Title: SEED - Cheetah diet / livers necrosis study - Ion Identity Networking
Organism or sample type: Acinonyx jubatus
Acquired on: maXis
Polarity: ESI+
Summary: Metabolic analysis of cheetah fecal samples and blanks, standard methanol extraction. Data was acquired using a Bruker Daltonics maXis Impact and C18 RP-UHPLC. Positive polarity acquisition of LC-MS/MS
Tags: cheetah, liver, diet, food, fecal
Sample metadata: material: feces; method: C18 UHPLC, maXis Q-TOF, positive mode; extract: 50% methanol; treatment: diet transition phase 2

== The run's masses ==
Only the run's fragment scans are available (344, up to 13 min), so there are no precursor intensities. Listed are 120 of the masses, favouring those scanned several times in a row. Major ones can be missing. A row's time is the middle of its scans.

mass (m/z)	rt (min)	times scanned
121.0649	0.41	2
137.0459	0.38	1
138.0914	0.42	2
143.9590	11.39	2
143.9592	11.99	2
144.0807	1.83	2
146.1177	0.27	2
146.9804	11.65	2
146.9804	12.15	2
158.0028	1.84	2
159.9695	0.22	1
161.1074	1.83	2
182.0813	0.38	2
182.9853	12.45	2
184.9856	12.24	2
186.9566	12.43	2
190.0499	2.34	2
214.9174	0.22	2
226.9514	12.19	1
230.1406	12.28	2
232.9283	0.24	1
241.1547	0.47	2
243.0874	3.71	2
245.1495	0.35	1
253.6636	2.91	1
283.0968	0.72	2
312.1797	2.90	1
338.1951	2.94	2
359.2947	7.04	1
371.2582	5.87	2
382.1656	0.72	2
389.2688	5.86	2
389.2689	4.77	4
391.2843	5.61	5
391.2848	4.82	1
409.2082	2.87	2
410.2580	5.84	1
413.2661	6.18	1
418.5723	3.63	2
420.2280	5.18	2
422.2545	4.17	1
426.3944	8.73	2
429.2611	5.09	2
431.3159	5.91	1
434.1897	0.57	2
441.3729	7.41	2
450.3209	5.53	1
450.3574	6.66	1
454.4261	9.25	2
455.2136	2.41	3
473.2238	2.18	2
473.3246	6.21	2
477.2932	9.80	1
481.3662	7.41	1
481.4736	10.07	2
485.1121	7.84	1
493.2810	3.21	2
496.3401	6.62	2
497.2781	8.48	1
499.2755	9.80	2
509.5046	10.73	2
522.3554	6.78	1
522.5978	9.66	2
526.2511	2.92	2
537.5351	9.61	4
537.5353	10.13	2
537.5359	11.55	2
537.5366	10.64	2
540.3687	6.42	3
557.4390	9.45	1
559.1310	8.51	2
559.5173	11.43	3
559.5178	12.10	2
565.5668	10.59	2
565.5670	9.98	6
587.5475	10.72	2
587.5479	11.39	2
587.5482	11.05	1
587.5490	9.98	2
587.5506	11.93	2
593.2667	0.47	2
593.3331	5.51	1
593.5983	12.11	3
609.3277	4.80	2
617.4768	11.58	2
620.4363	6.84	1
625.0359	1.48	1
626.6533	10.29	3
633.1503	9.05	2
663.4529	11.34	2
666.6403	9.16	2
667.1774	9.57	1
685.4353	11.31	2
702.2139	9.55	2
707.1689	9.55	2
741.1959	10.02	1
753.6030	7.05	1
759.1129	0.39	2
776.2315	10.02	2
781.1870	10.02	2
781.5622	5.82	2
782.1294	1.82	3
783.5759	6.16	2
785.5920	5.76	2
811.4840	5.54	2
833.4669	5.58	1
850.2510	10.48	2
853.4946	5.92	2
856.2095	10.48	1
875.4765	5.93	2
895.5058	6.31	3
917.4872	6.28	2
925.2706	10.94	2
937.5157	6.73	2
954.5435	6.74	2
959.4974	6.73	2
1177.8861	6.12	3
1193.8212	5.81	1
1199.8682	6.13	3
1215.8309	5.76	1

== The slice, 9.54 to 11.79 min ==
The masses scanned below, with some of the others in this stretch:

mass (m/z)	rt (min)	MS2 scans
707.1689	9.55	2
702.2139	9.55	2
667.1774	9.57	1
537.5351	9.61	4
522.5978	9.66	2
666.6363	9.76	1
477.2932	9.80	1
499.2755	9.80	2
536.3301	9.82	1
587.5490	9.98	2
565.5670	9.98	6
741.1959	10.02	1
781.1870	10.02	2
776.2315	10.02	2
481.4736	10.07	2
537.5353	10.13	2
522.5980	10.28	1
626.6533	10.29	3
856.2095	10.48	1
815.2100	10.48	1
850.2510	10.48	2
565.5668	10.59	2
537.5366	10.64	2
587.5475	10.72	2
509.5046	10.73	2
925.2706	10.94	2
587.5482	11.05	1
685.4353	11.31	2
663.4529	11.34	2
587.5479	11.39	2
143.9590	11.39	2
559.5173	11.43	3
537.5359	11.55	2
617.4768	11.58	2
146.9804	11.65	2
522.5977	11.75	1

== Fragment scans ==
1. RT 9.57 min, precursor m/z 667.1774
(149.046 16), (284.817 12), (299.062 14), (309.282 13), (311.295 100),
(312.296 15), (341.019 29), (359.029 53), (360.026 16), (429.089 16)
Likely siloxane background ion. Confidence 0.95.

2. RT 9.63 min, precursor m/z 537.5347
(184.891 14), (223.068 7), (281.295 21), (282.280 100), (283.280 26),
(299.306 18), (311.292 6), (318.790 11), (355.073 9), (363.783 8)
[M+H]+ of C34H68N2O2; a weak lead is N-[2-(hexadecanoylamino)ethyl]hexadecanamide, CCCCCCCCCCCCCCCC(=O)NCCNC(=O)CCCCCCCCCCCCCCC or something close to it. A better scan would help confirm this. Confidence 0.56.
Peaks:
- 281.295: C18H37N2+
- 282.280: C18H36NO+
- 299.306: C18H39N2O+

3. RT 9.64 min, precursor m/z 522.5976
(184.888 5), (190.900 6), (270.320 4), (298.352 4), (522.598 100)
Composition C36H76N+; not identified further.

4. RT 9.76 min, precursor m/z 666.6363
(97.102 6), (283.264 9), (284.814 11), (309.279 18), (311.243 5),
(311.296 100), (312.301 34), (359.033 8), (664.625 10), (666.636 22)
Tentative composition C42H84NO4+.

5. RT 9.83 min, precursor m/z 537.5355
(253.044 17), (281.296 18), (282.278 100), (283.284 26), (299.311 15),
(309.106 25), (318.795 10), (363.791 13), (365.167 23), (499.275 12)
Composition C34H69N2O2+; not identified further. Much of the strong signal is not assigned to this ion.

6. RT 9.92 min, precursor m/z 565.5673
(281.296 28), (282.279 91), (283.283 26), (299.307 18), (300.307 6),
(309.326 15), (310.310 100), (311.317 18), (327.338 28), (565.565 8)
Likely N-[2-(hexadecanoylamino)ethyl]octadecanamide, CCCCCCCCCCCCCCCCCC(=O)NCCNC(=O)CCCCCCCCCCCCCCC or a close isomer (C36H72N2O2, [M+H]+). Confidence 0.73.
Peaks:
- 282.279: C18H36NO+
- 299.307: C18H39N2O+
- 309.326: C20H41N2+
- 310.310: C20H40NO+
- 327.338: C20H43N2O+
- 565.565: C36H73N2O2+ (precursor)

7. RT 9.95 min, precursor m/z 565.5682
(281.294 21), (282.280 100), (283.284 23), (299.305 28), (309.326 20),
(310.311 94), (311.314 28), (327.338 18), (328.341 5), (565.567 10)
Likely N-[2-(hexadecanoylamino)ethyl]octadecanamide, CCCCCCCCCCCCCCCCCC(=O)NCCNC(=O)CCCCCCCCCCCCCCC or a close isomer (C36H72N2O2, [M+H]+). Confidence 0.73.
Peaks:
- 282.280: C18H36NO+
- 299.305: C18H39N2O+
- 309.326: C20H41N2+
- 310.311: C20H40NO+
- 327.338: C20H43N2O+
- 565.567: C36H73N2O2+ (precursor)

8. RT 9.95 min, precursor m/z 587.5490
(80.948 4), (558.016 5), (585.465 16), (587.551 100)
Appears at about the same time as scan 6, and the two masses fit one molecule, C36H72N2O2, as [M+H]+ there and [M+Na]+ here. The ion is then C36H72N2NaO2+.

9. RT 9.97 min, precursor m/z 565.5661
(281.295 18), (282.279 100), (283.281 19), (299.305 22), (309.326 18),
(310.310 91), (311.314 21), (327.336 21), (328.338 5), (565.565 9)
Likely N-[2-(hexadecanoylamino)ethyl]octadecanamide, CCCCCCCCCCCCCCCCCC(=O)NCCNC(=O)CCCCCCCCCCCCCCC or a close isomer (C36H72N2O2, [M+H]+). Confidence 0.73.
Peaks:
- 281.295: C18H37N2+
- 282.279: C18H36NO+
- 299.305: C18H39N2O+
- 309.326: C20H41N2+
- 310.310: C20H40NO+
- 327.336: C20H43N2O+
- 565.565: C36H73N2O2+ (precursor)

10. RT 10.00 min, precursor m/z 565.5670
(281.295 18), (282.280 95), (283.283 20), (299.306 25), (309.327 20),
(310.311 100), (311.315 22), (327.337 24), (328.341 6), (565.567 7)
Likely N-[2-(hexadecanoylamino)ethyl]octadecanamide, CCCCCCCCCCCCCCCCCC(=O)NCCNC(=O)CCCCCCCCCCCCCCC or a close isomer (C36H72N2O2, [M+H]+). Confidence 0.73.
Peaks:
- 281.295: C18H37N2+
- 282.280: C18H36NO+
- 299.306: C18H39N2O+
- 309.327: C20H41N2+
- 310.311: C20H40NO+
- 327.337: C20H43N2O+
- 565.567: C36H73N2O2+ (precursor)

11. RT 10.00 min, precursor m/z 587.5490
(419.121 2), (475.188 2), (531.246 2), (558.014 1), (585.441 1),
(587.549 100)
Elutes with scan 6, and together they fit one molecule, C36H72N2O2, as [M+H]+ there and [M+Na]+ here. So this ion is probably C36H72N2NaO2+.

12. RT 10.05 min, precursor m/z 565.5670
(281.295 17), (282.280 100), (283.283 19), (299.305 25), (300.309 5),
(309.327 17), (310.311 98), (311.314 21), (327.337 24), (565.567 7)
Likely N-[2-(hexadecanoylamino)ethyl]octadecanamide, CCCCCCCCCCCCCCCCCC(=O)NCCNC(=O)CCCCCCCCCCCCCCC or a close isomer (C36H72N2O2, [M+H]+). Confidence 0.73. Likely class: Fatty Acyls.
Peaks:
- 281.295: C18H37N2+
- 282.280: C18H36NO+
- 299.305: C18H39N2O+
- 309.327: C20H41N2+
- 310.311: C20H40NO+
- 327.337: C20H43N2O+
- 565.567: C36H73N2O2+ (precursor)

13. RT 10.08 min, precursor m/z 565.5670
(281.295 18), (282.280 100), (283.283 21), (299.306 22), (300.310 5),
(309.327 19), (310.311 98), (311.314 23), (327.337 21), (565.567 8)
Likely N-[2-(hexadecanoylamino)ethyl]octadecanamide, CCCCCCCCCCCCCCCCCC(=O)NCCNC(=O)CCCCCCCCCCCCCCC or a close isomer (C36H72N2O2, [M+H]+). Confidence 0.73.
Peaks:
- 281.295: C18H37N2+
- 282.280: C18H36NO+
- 299.306: C18H39N2O+
- 309.327: C20H41N2+
- 310.311: C20H40NO+
- 327.337: C20H43N2O+
- 565.567: C36H73N2O2+ (precursor)

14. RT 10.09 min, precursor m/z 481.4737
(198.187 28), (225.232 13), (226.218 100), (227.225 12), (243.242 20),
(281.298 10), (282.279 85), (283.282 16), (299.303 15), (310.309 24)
C30H61N2O2+; most likely C30H60N2O2 as [M+H]+. No structure assigned.

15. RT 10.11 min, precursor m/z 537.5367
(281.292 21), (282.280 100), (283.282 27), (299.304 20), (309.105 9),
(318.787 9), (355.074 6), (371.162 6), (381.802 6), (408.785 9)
[M+H]+ of C34H68N2O2; a weak lead is N-[2-(hexadecanoylamino)ethyl]hexadecanamide, CCCCCCCCCCCCCCCC(=O)NCCNC(=O)CCCCCCCCCCCCCCC or something close to it. Confidence 0.68. Likely class: Fatty Acyls. A better scan would help confirm this.
Peaks:
- 282.280: C18H36NO+

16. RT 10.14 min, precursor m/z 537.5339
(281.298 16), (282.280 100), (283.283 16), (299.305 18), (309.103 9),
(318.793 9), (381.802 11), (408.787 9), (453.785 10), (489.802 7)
[M+H]+ of C34H68N2O2; a weak lead is N-[2-(hexadecanoylamino)ethyl]hexadecanamide, CCCCCCCCCCCCCCCC(=O)NCCNC(=O)CCCCCCCCCCCCCCC or something close to it. Confidence 0.65.
Peaks:
- 282.280: C18H36NO+

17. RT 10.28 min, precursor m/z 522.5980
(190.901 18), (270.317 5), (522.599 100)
Tentative composition C36H76N+. A better scan would help confirm this.

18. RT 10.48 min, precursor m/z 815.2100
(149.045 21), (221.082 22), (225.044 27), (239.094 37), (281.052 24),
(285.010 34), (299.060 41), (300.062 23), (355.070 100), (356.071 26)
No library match. Formula: undetermined. Low-mass fragments fit 149.045 C5H9O5+.

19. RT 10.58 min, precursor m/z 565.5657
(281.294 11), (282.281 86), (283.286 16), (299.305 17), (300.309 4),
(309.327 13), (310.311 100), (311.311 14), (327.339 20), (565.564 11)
Likely N-[2-(hexadecanoylamino)ethyl]octadecanamide, CCCCCCCCCCCCCCCCCC(=O)NCCNC(=O)CCCCCCCCCCCCCCC or a close isomer (C36H72N2O2, [M+H]+).

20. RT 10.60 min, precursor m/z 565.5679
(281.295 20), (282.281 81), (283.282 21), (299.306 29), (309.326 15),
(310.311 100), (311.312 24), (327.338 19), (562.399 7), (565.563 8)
Likely N-[2-(hexadecanoylamino)ethyl]octadecanamide, CCCCCCCCCCCCCCCCCC(=O)NCCNC(=O)CCCCCCCCCCCCCCC or a close isomer (C36H72N2O2, [M+H]+). Confidence 0.73.
Peaks:
- 281.295: C18H37N2+
- 299.306: C18H39N2O+
- 309.326: C20H41N2+
- 310.311: C20H40NO+
- 327.338: C20H43N2O+
- 565.563: C36H73N2O2+ (precursor)

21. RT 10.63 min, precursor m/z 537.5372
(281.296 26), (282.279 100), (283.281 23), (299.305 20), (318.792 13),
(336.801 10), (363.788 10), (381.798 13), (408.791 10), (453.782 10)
[M+H]+ of C34H68N2O2; a weak lead is N-[2-(hexadecanoylamino)ethyl]hexadecanamide, CCCCCCCCCCCCCCCC(=O)NCCNC(=O)CCCCCCCCCCCCCCC or something close to it. Confidence 0.65. Likely class: Fatty Acyls. A better scan would help confirm this.
Peaks:
- 281.296: C18H37N2+
- 282.279: C18H36NO+
- 299.305: C18H39N2O+

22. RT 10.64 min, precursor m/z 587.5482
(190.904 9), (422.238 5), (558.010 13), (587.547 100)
Composition C36H72N2NaO2+; not identified further. This ion alone may not settle the call.

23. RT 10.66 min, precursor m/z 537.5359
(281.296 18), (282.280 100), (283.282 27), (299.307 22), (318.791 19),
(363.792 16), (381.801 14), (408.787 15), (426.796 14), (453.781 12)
[M+H]+ of C34H68N2O2; a weak lead is N-[2-(hexadecanoylamino)ethyl]hexadecanamide, CCCCCCCCCCCCCCCC(=O)NCCNC(=O)CCCCCCCCCCCCCCC or something close to it.

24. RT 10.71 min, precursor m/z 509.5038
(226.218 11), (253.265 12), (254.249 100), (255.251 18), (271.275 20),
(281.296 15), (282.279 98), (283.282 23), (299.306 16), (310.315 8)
[M+H]+ of C32H64N2O2; a weak lead is N-[2-(tetradecanoylamino)ethyl]hexadecanamide, CCCCCCCCCCCCCCCC(=O)NCCNC(=O)CCCCCCCCCCCCC or something close to it. Confidence 0.50.
Peaks:
- 254.249: C16H32NO+
- 271.275: C16H35N2O+
- 281.296: C18H37N2+
- 282.279: C18H36NO+
- 299.306: C18H39N2O+

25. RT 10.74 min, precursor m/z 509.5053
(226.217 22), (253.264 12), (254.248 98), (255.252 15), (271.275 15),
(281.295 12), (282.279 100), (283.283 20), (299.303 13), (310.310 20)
[M+H]+ of C32H64N2O2; a weak lead is N-[2-(tetradecanoylamino)ethyl]hexadecanamide, CCCCCCCCCCCCCCCC(=O)NCCNC(=O)CCCCCCCCCCCCC or something close to it. Confidence 0.50.
Peaks:
- 226.217: C14H28NO+
- 253.264: C16H33N2+
- 254.248: C16H32NO+
- 271.275: C16H35N2O+
- 281.295: C18H37N2+
- 282.279: C18H36NO+
- 310.310: C20H40NO+

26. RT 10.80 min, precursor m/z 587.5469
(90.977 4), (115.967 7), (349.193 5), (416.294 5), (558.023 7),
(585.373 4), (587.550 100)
Tentative composition C36H72N2NaO2+. This ion alone may not settle the call.

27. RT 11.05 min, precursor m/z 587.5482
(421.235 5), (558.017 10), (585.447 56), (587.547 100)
Composition C36H72N2NaO2+; not identified further. This ion alone may not settle the call.

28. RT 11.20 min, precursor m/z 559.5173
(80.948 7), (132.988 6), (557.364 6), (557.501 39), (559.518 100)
Likely inorganic or metal-containing ion. Confidence 0.80.

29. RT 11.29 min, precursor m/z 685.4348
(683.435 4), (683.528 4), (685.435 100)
Composition C42H63NaO4P+; not identified further. This ion alone may not settle the call.

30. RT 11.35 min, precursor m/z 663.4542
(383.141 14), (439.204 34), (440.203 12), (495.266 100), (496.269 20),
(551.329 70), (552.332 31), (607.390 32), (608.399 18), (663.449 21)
Tris(2,4-di-tert-butylphenyl)phosphate, C42H63O4P, [M+H]+, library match (level 2). SMILES CC(C)(C)c1ccc(OP(=O)(Oc2ccc(C(C)(C)C)cc2C(C)(C)C)Oc2ccc(C(C)(C)C)cc2C(C)(C)C)c(C(C)(C)C)c1.
Peaks:
- 383.141: C22H24O4P+
- 439.204: C26H32O4P+
- 495.266: C30H40O4P+
- 551.329: C34H48O4P+
- 607.390: C38H56O4P+
- 608.399: C38H57O4P+•
- 663.449: C42H64O4P+ (precursor)

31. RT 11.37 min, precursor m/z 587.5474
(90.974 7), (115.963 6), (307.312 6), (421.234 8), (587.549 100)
Likely inorganic or metal-containing ion. A better scan would help confirm this. Confidence 0.63.

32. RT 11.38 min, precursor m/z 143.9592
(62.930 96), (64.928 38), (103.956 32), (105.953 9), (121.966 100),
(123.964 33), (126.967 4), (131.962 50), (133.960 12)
Likely inorganic or metal-containing ion. Confidence 0.80.

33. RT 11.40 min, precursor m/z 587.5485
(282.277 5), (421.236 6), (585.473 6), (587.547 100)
Likely inorganic or metal-containing ion. A better scan would help confirm this. Confidence 0.78.

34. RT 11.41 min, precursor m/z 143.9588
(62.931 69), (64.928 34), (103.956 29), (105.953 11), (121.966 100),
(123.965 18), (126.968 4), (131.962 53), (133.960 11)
Likely inorganic or metal-containing ion. Confidence 0.80.

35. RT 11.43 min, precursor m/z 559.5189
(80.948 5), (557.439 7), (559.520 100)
Likely inorganic or metal-containing ion. A better scan would help confirm this. Confidence 0.78.

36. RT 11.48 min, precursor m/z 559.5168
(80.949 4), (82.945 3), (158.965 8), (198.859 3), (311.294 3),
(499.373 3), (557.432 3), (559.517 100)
Likely inorganic or metal-containing ion. A better scan would help confirm this. Confidence 0.77.

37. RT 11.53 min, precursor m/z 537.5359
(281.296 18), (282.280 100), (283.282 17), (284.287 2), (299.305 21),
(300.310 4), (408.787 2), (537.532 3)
[M+H]+ of C34H68N2O2; a weak lead is N-[2-(hexadecanoylamino)ethyl]hexadecanamide, CCCCCCCCCCCCCCCC(=O)NCCNC(=O)CCCCCCCCCCCCCCC or something close to it. Confidence 0.68.
Peaks:
- 281.296: C18H37N2+
- 282.280: C18H36NO+
- 299.305: C18H39N2O+
- 537.532: C34H69N2O2+ (precursor)

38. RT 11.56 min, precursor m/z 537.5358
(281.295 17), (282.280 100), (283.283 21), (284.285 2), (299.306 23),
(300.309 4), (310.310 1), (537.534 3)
[M+H]+ of C34H68N2O2; a weak lead is N-[2-(hexadecanoylamino)ethyl]hexadecanamide, CCCCCCCCCCCCCCCC(=O)NCCNC(=O)CCCCCCCCCCCCCCC or something close to it. Confidence 0.68.
Peaks:
- 281.295: C18H37N2+
- 282.280: C18H36NO+
- 299.306: C18H39N2O+
- 537.534: C34H69N2O2+ (precursor)

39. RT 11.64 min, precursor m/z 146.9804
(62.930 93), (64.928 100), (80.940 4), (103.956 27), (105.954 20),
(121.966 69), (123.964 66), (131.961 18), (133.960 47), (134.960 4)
Likely inorganic or metal-containing ion. Confidence 0.80.

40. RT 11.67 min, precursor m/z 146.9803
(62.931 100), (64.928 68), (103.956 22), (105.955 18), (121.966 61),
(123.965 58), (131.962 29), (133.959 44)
Likely inorganic or metal-containing ion. Confidence 0.80.

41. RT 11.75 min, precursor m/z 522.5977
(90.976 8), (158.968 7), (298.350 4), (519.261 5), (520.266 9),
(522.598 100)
Tentative composition C36H76N+. A better scan would help confirm this.

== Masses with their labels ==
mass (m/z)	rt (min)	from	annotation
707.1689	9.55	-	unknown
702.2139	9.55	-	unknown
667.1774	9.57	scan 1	probably a siloxane background ion
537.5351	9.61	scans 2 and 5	tentatively N-[2-(hexadecanoylamino)ethyl]hexadecanamide or an isomer, C34H68N2O2 [M+H]+, usually a lab contaminant
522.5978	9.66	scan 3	probably C36H76N+
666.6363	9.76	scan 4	tentatively C42H84NO4+
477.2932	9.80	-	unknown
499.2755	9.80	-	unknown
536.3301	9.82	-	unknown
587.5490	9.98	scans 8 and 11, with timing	probably [M+Na]+ of the molecule that gives 565.5670 (likely N-[2-(hexadecanoylamino)ethyl]octadecanamide or an isomer), usually a lab contaminant
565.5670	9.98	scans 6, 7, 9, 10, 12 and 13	likely N-[2-(hexadecanoylamino)ethyl]octadecanamide or an isomer, C36H72N2O2 [M+H]+, usually a lab contaminant
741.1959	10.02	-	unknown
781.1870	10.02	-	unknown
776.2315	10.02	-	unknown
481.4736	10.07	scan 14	probably C30H60N2O2 [M+H]+
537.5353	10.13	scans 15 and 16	tentatively N-[2-(hexadecanoylamino)ethyl]hexadecanamide or an isomer, C34H68N2O2 [M+H]+, usually a lab contaminant
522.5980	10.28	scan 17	tentatively C36H76N+
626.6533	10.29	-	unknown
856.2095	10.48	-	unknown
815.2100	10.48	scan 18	unknown
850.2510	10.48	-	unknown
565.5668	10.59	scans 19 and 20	likely N-[2-(hexadecanoylamino)ethyl]octadecanamide or an isomer, C36H72N2O2 [M+H]+, usually a lab contaminant
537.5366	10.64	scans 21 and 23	tentatively N-[2-(hexadecanoylamino)ethyl]hexadecanamide or an isomer, C34H68N2O2 [M+H]+, usually a lab contaminant
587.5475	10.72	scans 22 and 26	probably C36H72N2NaO2+
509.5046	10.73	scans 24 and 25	tentatively N-[2-(tetradecanoylamino)ethyl]hexadecanamide or an isomer, C32H64N2O2 [M+H]+, usually a lab contaminant
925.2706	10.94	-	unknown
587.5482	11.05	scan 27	probably C36H72N2NaO2+
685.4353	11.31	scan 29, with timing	probably [M+Na]+ of the molecule that gives 663.4529 (putatively Tris(2,4-di-tert-butylphenyl)phosphate), usually a lab contaminant
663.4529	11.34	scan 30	putatively Tris(2,4-di-tert-butylphenyl)phosphate, C42H63O4P [M+H]+, usually a lab contaminant
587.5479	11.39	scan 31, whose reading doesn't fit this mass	unknown
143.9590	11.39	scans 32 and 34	probably an inorganic or metal-containing ion
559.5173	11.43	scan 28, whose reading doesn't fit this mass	unknown
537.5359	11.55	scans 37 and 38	tentatively N-[2-(hexadecanoylamino)ethyl]hexadecanamide or an isomer, C34H68N2O2 [M+H]+, usually a lab contaminant
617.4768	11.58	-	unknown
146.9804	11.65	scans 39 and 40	probably an inorganic or metal-containing ion
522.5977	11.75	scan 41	tentatively C36H76N+

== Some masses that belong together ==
- At 9.98 min, 2 masses probably come from one molecule, likely N-[2-(hexadecanoylamino)ethyl]octadecanamide or an isomer (C36H72N2O2), usually a lab contaminant: 565.5670 [M+H]+ and 587.5490 [M+Na]+.
- At 11.34 min, 2 masses probably come from one molecule, putatively Tris(2,4-di-tert-butylphenyl)phosphate (C42H63O4P), usually a lab contaminant: 663.4529 [M+H]+ and 685.4353 [M+Na]+.